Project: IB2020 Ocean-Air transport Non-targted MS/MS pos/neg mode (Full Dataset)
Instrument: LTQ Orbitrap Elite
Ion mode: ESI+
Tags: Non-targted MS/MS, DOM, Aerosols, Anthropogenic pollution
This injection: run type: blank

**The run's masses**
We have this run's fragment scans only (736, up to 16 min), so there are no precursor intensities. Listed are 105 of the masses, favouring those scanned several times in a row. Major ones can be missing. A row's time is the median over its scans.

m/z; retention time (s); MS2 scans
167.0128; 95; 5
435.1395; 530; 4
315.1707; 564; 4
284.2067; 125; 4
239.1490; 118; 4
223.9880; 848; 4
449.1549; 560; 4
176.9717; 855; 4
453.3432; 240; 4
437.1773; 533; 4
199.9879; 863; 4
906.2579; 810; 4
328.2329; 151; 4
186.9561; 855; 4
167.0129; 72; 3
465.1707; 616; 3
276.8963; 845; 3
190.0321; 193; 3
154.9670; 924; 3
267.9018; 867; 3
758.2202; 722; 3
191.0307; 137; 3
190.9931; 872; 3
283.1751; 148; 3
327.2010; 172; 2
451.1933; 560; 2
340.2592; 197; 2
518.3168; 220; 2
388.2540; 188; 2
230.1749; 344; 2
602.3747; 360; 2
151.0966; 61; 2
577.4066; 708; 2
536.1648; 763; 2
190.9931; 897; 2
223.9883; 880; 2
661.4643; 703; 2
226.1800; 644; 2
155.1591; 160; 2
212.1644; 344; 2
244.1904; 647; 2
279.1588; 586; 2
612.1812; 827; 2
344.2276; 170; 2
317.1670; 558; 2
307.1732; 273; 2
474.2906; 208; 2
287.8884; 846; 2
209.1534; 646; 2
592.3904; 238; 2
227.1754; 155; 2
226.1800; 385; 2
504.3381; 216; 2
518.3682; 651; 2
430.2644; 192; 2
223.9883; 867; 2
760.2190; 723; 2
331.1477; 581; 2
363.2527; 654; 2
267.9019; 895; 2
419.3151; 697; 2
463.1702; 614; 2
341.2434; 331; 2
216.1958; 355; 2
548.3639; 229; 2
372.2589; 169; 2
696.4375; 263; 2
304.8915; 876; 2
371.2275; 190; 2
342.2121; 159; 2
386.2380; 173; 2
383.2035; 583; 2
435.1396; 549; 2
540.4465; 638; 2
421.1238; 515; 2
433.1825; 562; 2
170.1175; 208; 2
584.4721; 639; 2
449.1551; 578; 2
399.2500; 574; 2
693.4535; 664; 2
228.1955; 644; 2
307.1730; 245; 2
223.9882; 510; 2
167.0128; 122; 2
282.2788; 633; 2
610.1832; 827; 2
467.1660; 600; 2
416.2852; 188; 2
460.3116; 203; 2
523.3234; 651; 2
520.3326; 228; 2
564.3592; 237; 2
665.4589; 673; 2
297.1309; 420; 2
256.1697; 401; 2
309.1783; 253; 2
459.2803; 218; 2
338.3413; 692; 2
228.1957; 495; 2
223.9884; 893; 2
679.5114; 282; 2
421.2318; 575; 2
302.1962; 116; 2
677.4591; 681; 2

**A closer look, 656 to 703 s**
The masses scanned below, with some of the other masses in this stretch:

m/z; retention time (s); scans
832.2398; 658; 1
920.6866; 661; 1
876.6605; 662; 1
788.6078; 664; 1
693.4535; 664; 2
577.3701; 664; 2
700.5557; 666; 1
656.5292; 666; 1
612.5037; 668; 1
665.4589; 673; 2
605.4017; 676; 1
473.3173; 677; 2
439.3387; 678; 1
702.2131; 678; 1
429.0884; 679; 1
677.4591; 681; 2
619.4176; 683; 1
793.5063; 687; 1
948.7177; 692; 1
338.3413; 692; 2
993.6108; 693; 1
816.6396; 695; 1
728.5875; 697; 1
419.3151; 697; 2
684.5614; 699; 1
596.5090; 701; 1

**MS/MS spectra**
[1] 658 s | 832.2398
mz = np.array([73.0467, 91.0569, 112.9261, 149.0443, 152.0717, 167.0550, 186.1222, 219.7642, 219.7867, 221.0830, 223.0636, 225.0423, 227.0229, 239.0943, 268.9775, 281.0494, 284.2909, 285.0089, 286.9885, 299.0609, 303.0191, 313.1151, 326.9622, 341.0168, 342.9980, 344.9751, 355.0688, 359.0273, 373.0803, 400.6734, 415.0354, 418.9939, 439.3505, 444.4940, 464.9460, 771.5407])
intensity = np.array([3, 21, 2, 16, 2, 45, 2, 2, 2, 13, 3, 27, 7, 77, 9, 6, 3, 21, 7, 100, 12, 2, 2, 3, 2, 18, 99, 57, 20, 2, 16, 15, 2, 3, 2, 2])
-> Likely siloxane background ion.

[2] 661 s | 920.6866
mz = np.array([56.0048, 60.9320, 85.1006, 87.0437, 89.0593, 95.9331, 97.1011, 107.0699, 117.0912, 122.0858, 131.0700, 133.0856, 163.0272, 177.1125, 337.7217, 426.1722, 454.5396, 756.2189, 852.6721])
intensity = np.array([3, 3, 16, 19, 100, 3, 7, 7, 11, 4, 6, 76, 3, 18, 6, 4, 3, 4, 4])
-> Tentatively CCCCCCCCCCCCCCCCOCCOCCOCCOCCOCCOCCOCCOCCOCCOCCOCCOCCOCCOCCOCCO or a related isomer (C46H94O16, [M+NH4]+). Class: Organooxygen compounds.
Peak assignments:
  85.1006 = C6H13+
  87.0437 = C4H7O2+
  89.0593 = C4H9O2+
  97.1011 = C7H13+
  107.0699 = C4H11O3+
  117.0912 = C6H13O2+
  131.0700 = C6H11O3+
  133.0856 = C6H13O3+
  177.1125 = C8H17O4+
Possible structures for C46H94O16 [M+NH4]+ (probability):
  37% CCCCCCCCCCCCCCCCOCCOCCOCCOCCOCCOCCOCCOCCOCCOCCOCCOCCOCCOCCOCCO
  63% other

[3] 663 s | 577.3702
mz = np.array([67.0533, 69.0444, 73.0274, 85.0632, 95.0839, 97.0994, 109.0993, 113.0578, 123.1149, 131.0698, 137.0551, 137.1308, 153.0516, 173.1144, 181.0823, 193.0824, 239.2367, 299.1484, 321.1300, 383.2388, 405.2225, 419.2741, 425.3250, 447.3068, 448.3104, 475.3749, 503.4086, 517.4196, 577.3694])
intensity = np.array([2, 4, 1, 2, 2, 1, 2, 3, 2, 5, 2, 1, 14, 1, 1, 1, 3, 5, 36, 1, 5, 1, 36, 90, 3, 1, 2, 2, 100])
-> Ion formula probably C31H54NaO8+.
Peak assignments:
  131.0698 = C6H11O3+
  153.0516 = C6H10NaO3+
  299.1484 = C15H23O6+
  321.1300 = C15H22NaO6+
  405.2225 = C21H34NaO6+
  425.3250 = C25H45O5+
  447.3068 = C25H44NaO5+
  577.3694 = C31H54NaO8+ (precursor)

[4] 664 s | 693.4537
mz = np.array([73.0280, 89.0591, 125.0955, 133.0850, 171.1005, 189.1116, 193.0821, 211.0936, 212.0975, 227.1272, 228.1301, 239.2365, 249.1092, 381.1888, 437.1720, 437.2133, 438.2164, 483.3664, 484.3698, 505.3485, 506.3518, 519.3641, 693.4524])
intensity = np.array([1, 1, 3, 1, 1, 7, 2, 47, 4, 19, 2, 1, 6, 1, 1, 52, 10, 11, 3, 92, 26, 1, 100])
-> Ion formula probably C37H66NaO10+.
Peak assignments:
  189.1116 = C9H17O4+
  211.0936 = C9H16NaO4+
  227.1272 = C12H19O4+
  249.1092 = C12H18NaO4+
  437.2133 = C21H34NaO8+
  483.3664 = C28H51O6+
  505.3485 = C28H50NaO6+
  693.4524 = C37H66NaO10+ (precursor)

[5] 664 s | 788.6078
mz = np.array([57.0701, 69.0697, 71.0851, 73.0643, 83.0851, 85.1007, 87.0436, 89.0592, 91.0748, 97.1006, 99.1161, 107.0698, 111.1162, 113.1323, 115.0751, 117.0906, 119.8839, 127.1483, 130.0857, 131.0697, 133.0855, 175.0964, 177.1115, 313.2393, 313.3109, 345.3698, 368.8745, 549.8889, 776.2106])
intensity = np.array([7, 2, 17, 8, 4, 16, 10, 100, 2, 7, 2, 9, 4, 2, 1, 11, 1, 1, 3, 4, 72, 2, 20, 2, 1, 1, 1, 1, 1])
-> Tentatively CCCCCCCCCCCCCCCCOCCOCCOCCOCCOCCOCCOCCOCCOCCOCCOCCOCCO or a related isomer (C40H82O13, [M+NH4]+).
Peak assignments:
  57.0701 = C4H9+
  71.0851 = C5H11+
  73.0643 = C4H9O+
  83.0851 = C6H11+
  85.1007 = C6H13+
  87.0436 = C4H7O2+
  89.0592 = C4H9O2+
  97.1006 = C7H13+
  107.0698 = C4H11O3+
  111.1162 = C8H15+
  117.0906 = C6H13O2+
  131.0697 = C6H11O3+
  133.0855 = C6H13O3+
  177.1115 = C8H17O4+
Possible structures for C40H82O13 [M+NH4]+ (probability):
  38% CCCCCCCCCCCCCCCCOCCOCCOCCOCCOCCOCCOCCOCCOCCOCCOCCOCCO
  5% CCCCCCCCC(CCCCCC)COCCOCCOCCOCCOCCOCCOCCOCCOCCOCCOCCOCCO
  4% CCCCCCCCCCCCC(CC)COCCOCCOCCOCCOCCOCCOCCOCCOCCOCCOCCOCCO
  53% other

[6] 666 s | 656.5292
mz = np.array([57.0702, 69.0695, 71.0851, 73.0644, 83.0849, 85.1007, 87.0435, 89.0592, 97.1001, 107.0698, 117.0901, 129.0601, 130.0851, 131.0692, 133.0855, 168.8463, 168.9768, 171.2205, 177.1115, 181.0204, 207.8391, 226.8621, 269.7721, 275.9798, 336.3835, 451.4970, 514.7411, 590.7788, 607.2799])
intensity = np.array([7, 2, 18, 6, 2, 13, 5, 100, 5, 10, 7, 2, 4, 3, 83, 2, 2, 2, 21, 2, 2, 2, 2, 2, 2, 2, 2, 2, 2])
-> Tentatively CCCCCCCCCCCCCCCCOCCOCCOCCOCCOCCOCCOCCOCCOCCO or a related isomer (C34H70O10, [M+NH4]+). Class: Organooxygen compounds.
Peak assignments:
  57.0702 = C4H9+
  71.0851 = C5H11+
  73.0644 = C4H9O+
  85.1007 = C6H13+
  87.0435 = C4H7O2+
  97.1001 = C7H13+
  107.0698 = C4H11O3+
  117.0901 = C6H13O2+

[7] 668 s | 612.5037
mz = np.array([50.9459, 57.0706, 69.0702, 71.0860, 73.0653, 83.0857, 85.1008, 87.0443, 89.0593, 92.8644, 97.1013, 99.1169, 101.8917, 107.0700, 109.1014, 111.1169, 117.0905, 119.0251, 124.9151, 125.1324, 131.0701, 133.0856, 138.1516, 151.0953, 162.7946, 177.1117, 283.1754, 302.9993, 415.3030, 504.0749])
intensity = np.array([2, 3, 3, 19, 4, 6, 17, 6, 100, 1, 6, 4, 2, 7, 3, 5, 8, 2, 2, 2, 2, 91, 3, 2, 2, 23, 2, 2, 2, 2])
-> Tentatively CCCCCCCCCCCCCCCCOCCOCCOCCOCCOCCOCCOCCOCCO or a related isomer (C32H66O9, [M+NH4]+). Class: Organooxygen compounds.
Peak assignments:
  71.0860 = C5H11+
  83.0857 = C6H11+
  85.1008 = C6H13+
  87.0443 = C4H7O2+
  97.1013 = C7H13+
  107.0700 = C4H11O3+
  111.1169 = C8H15+
  117.0905 = C6H13O2+

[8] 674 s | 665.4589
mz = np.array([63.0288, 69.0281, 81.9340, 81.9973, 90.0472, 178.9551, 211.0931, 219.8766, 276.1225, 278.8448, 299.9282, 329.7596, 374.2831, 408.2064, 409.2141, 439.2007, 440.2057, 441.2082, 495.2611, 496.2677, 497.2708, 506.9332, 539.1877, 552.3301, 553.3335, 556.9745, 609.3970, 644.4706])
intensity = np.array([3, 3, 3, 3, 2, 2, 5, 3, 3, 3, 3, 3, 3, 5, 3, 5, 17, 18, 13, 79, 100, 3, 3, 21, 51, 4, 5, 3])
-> Ion formula probably C36H66NaO9+.
Peak assignments:
  211.0931 = C9H16NaO4+
  441.2082 = C20H34NaO9+
  497.2708 = C24H42NaO9+
  553.3335 = C28H50NaO9+
  609.3970 = C32H58NaO9+

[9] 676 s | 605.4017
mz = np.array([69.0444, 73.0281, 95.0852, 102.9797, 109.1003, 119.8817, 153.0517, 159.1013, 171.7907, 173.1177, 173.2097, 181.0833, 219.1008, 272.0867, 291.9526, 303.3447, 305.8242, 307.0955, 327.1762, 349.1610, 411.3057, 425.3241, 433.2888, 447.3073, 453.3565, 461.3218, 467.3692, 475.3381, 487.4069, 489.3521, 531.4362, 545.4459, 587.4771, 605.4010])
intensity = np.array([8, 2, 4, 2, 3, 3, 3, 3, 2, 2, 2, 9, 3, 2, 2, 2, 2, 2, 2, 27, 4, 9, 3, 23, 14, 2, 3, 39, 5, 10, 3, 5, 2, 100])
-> Ion formula probably C33H58NaO8+.
Peak assignments:
  73.0281 = C3H5O2+
  95.0852 = C7H11+
  102.9797 = C4NaO2+
  109.1003 = C8H13+
  153.0517 = C6H10NaO3+
  159.1013 = C8H15O3+
  181.0833 = C8H14NaO3+
  219.1008 = C13H15O3+
  327.1762 = C15H28NaO6+
  349.1610 = C17H26NaO6+
  411.3057 = C22H44NaO5+
  425.3241 = C25H45O5+
  447.3073 = C25H44NaO5+
  453.3565 = C27H49O5+
  461.3218 = C26H46NaO5+
  467.3692 = C26H52NaO5+
  475.3381 = C27H48NaO5+
  489.3521 = C28H50NaO5+
  605.4010 = C33H58NaO8+ (precursor)

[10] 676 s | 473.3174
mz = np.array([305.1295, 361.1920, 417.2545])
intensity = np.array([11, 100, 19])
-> Ion formula probably C29H46O3P+. Class: Benzene and substituted derivatives.
Peak assignments:
  305.1295 = C17H22O3P+
  361.1920 = C21H30O3P+
  417.2545 = C25H38O3P+

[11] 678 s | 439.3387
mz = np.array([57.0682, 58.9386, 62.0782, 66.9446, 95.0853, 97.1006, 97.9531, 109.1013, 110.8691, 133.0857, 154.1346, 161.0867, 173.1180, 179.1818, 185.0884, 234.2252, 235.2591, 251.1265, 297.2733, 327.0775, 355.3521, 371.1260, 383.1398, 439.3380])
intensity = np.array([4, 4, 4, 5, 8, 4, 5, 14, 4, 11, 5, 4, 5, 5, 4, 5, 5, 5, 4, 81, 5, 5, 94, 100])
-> Unassigned.

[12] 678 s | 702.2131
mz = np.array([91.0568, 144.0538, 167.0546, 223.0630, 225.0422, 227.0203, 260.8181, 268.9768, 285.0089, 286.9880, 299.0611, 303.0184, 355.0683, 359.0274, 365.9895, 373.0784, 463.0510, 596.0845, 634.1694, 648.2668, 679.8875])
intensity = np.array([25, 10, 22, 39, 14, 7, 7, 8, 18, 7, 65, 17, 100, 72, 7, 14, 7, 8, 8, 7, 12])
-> Likely siloxane background ion.

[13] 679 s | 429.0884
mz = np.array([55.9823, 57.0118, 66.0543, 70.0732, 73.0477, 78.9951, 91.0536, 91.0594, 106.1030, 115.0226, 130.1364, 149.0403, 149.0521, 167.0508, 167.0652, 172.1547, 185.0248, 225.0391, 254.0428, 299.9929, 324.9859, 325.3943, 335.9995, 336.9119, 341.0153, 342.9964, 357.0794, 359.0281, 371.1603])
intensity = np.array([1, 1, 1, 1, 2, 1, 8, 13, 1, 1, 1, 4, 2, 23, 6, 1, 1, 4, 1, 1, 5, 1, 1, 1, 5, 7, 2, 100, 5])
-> Likely siloxane background ion.

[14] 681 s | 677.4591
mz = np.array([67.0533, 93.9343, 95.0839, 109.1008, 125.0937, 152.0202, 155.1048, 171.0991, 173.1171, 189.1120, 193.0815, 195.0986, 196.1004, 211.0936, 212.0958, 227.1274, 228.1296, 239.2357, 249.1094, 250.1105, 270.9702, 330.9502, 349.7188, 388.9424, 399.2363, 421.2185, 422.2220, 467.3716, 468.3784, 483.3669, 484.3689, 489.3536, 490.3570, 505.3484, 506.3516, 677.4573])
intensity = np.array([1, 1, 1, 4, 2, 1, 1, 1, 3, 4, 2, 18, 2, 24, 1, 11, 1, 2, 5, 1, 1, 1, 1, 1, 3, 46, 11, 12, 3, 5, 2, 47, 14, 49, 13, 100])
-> Ion formula probably C37H66NaO9+.
Peak assignments:
  109.1008 = C8H13+
  173.1171 = C9H17O3+
  189.1120 = C9H17O4+
  195.0986 = C9H16NaO3+
  211.0936 = C9H16NaO4+
  227.1274 = C12H19O4+
  249.1094 = C12H18NaO4+
  399.2363 = C21H35O7+
  421.2185 = C21H34NaO7+
  467.3716 = C28H51O5+
  483.3669 = C28H51O6+
  489.3536 = C28H50NaO5+
  505.3484 = C28H50NaO6+
  677.4573 = C37H66NaO9+ (precursor)

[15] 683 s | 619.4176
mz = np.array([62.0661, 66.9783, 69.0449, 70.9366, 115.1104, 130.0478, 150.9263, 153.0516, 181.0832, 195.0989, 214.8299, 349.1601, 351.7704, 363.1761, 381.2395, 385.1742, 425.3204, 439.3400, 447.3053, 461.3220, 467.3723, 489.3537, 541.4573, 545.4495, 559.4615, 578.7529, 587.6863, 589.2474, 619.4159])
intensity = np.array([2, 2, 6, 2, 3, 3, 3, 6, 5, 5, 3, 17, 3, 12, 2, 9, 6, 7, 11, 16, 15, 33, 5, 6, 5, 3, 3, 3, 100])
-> Ion formula probably C34H60NaO8+.
Peak assignments:
  66.9783 = CNaO2+
  115.1104 = C7H15O+
  153.0516 = C6H10NaO3+
  181.0832 = C8H14NaO3+
  195.0989 = C9H16NaO3+
  349.1601 = C17H26NaO6+
  363.1761 = C18H28NaO6+
  439.3400 = C26H47O5+
  447.3053 = C25H44NaO5+
  461.3220 = C26H46NaO5+
  467.3723 = C28H51O5+
  489.3537 = C28H50NaO5+
  619.4159 = C34H60NaO8+ (precursor)

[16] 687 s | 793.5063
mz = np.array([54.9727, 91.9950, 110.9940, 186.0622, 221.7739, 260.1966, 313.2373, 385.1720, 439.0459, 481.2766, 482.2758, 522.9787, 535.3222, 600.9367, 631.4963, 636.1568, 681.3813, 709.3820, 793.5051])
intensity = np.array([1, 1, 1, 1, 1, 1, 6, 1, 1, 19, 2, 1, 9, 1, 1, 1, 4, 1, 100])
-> Likely formula C42H74O12 ([M+Na]+, ion C42H74NaO12+). This ion alone may not settle the call.
Peak assignments:
  313.2373 = C18H33O4+
  535.3222 = C28H48NaO8+
  681.3813 = C34H58NaO12+
  793.5051 = C42H74NaO12+ (precursor)

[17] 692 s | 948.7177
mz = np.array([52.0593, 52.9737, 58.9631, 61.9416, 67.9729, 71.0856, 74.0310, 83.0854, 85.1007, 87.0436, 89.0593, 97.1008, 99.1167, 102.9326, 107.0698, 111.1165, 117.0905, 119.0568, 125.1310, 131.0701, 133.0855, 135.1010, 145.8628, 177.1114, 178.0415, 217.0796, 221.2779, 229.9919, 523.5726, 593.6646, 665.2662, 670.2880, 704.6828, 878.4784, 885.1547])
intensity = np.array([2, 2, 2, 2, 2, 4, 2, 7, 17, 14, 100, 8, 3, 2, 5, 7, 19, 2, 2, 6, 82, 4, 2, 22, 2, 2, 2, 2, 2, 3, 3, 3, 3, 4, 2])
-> Likely formula C48H98O16 ([M+NH4]+, ion C48H102NO16+).
Peak assignments:
  83.0854 = C6H11+
  85.1007 = C6H13+
  87.0436 = C4H7O2+
  89.0593 = C4H9O2+
  97.1008 = C7H13+
  107.0698 = C4H11O3+
  111.1165 = C8H15+
  117.0905 = C6H13O2+
  131.0701 = C6H11O3+
  133.0855 = C6H13O3+
  177.1114 = C8H17O4+
Possible structures for C48H98O16 [M+NH4]+ (probability):
  48% CCCCCCCCCCCCCCCCCCOCCOCCOCCOCCOCCOCCOCCOCCOCCOCCOCCOCCOCCOCCOCCO
  52% other

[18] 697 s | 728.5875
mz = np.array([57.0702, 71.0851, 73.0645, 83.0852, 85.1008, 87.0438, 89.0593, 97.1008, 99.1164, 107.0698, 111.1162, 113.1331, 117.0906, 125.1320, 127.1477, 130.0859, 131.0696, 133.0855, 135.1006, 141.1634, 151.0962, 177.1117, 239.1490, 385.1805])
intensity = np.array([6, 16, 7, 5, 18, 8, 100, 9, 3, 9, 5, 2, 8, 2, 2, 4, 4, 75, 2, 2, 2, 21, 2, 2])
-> Tentatively CCCCCCCCCCCCCCCCCCOCCOCCOCCOCCOCCOCCOCCOCCOCCOCCO or a related isomer (C38H78O11, [M+NH4]+). Class: Organooxygen compounds.
Peak assignments:
  57.0702 = C4H9+
  71.0851 = C5H11+
  73.0645 = C4H9O+
  83.0852 = C6H11+
  85.1008 = C6H13+
  87.0438 = C4H7O2+
  97.1008 = C7H13+
  107.0698 = C4H11O3+
  111.1162 = C8H15+
  117.0906 = C6H13O2+

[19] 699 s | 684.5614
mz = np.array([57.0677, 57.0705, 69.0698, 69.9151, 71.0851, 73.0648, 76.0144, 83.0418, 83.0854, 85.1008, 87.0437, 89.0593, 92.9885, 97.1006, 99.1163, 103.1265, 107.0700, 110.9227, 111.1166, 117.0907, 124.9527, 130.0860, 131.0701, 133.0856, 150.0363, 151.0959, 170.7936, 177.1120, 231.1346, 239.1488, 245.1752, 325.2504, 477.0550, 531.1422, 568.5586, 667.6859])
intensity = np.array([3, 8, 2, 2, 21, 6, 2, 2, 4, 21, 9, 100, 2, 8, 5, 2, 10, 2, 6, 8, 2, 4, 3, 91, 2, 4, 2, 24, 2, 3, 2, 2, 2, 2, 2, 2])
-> Tentatively CCCCCCCCCCCCCCCCCCOCCOCCOCCOCCOCCOCCOCCOCCOCCO or a related isomer (C36H74O10, [M+NH4]+). Class: Organooxygen compounds.
Peak assignments:
  57.0705 = C4H9+
  71.0851 = C5H11+
  73.0648 = C4H9O+
  83.0854 = C6H11+
  85.1008 = C6H13+
  87.0437 = C4H7O2+
  97.1006 = C7H13+
  99.1163 = C7H15+
  107.0700 = C4H11O3+
  111.1166 = C8H15+
  117.0907 = C6H13O2+

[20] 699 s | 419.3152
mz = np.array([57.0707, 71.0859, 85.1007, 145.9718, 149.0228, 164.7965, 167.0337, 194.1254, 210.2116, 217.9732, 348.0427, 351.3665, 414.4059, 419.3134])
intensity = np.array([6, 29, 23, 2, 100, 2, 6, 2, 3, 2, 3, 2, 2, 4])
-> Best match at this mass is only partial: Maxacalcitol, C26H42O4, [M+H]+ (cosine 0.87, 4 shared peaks). Formula candidates: C26H43O4+, score 0.79. Top candidate: [M+H]+ of C26H42O4. If C26H43O4+: fragments: 167.0337 C8H7O4+, 149.0228 C8H5O3+, 85.1007 C6H13+, 71.0859 C5H11+.

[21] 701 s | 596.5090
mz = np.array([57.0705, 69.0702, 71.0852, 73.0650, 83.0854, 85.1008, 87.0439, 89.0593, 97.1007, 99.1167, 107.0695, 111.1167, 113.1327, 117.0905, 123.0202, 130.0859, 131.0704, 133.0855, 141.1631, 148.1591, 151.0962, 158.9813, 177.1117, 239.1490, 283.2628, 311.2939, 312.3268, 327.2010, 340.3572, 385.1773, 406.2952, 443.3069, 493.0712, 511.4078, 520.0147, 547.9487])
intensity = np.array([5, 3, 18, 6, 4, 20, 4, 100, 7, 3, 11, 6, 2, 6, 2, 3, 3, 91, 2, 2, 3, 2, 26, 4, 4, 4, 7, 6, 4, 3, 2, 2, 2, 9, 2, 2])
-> Likely formula C32H66O8 ([M+NH4]+, ion C32H70NO8+). Class: Organooxygen compounds.
Peak assignments:
  57.0705 = C4H9+
  71.0852 = C5H11+
  73.0650 = C4H9O+
  83.0854 = C6H11+
  85.1008 = C6H13+
  87.0439 = C4H7O2+
  97.1007 = C7H13+
  107.0695 = C4H11O3+
  111.1167 = C8H15+
  117.0905 = C6H13O2+
  311.2939 = C20H39O2+
  327.2010 = C14H31O8+
Possible structures for C32H66O8 [M+NH4]+ (probability):
  49% CCCCCCCCCCCCCCCCCCOCCOCCOCCOCCOCCOCCOCCO
  51% other

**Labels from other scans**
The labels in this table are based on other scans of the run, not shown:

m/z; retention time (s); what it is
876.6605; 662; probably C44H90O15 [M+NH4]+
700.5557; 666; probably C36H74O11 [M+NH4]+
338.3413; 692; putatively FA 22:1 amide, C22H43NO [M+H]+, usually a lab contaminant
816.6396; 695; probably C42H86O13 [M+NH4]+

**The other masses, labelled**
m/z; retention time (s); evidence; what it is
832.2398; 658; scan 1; probably a siloxane background ion
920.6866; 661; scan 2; tentatively CCCCCCCCCCCCCCCCOCCOCCOCCOCCOCCOCCOCCOCCOCCOCCOCCOCCOCCOCCOCCO or an isomer, C46H94O16 [M+NH4]+, usually a lab contaminant
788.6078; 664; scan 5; tentatively CCCCCCCCCCCCCCCCOCCOCCOCCOCCOCCOCCOCCOCCOCCOCCOCCOCCO or an isomer, C40H82O13 [M+NH4]+, usually a lab contaminant
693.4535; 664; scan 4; tentatively C37H66NaO10+
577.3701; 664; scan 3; tentatively C31H54NaO8+
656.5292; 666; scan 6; tentatively CCCCCCCCCCCCCCCCOCCOCCOCCOCCOCCOCCOCCOCCOCCO or an isomer, C34H70O10 [M+NH4]+, usually a lab contaminant
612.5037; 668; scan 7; tentatively CCCCCCCCCCCCCCCCOCCOCCOCCOCCOCCOCCOCCOCCO or an isomer, C32H66O9 [M+NH4]+, usually a lab contaminant
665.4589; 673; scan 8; tentatively C36H66NaO9+
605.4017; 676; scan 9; tentatively C33H58NaO8+
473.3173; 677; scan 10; tentatively C29H46O3P+
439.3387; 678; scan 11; no label
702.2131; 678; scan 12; probably a siloxane background ion
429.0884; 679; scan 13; probably a siloxane background ion
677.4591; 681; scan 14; tentatively C37H66NaO9+
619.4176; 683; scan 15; tentatively C34H60NaO8+
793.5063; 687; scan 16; probably C42H74O12 [M+Na]+
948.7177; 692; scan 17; probably C48H98O16 [M+NH4]+
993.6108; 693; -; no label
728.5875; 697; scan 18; tentatively CCCCCCCCCCCCCCCCCCOCCOCCOCCOCCOCCOCCOCCOCCOCCOCCO or an isomer, C38H78O11 [M+NH4]+, usually a lab contaminant
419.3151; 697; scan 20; no label
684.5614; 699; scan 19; tentatively CCCCCCCCCCCCCCCCCCOCCOCCOCCOCCOCCOCCOCCOCCOCCO or an isomer, C36H74O10 [M+NH4]+, usually a lab contaminant
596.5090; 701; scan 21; probably C32H66O8 [M+NH4]+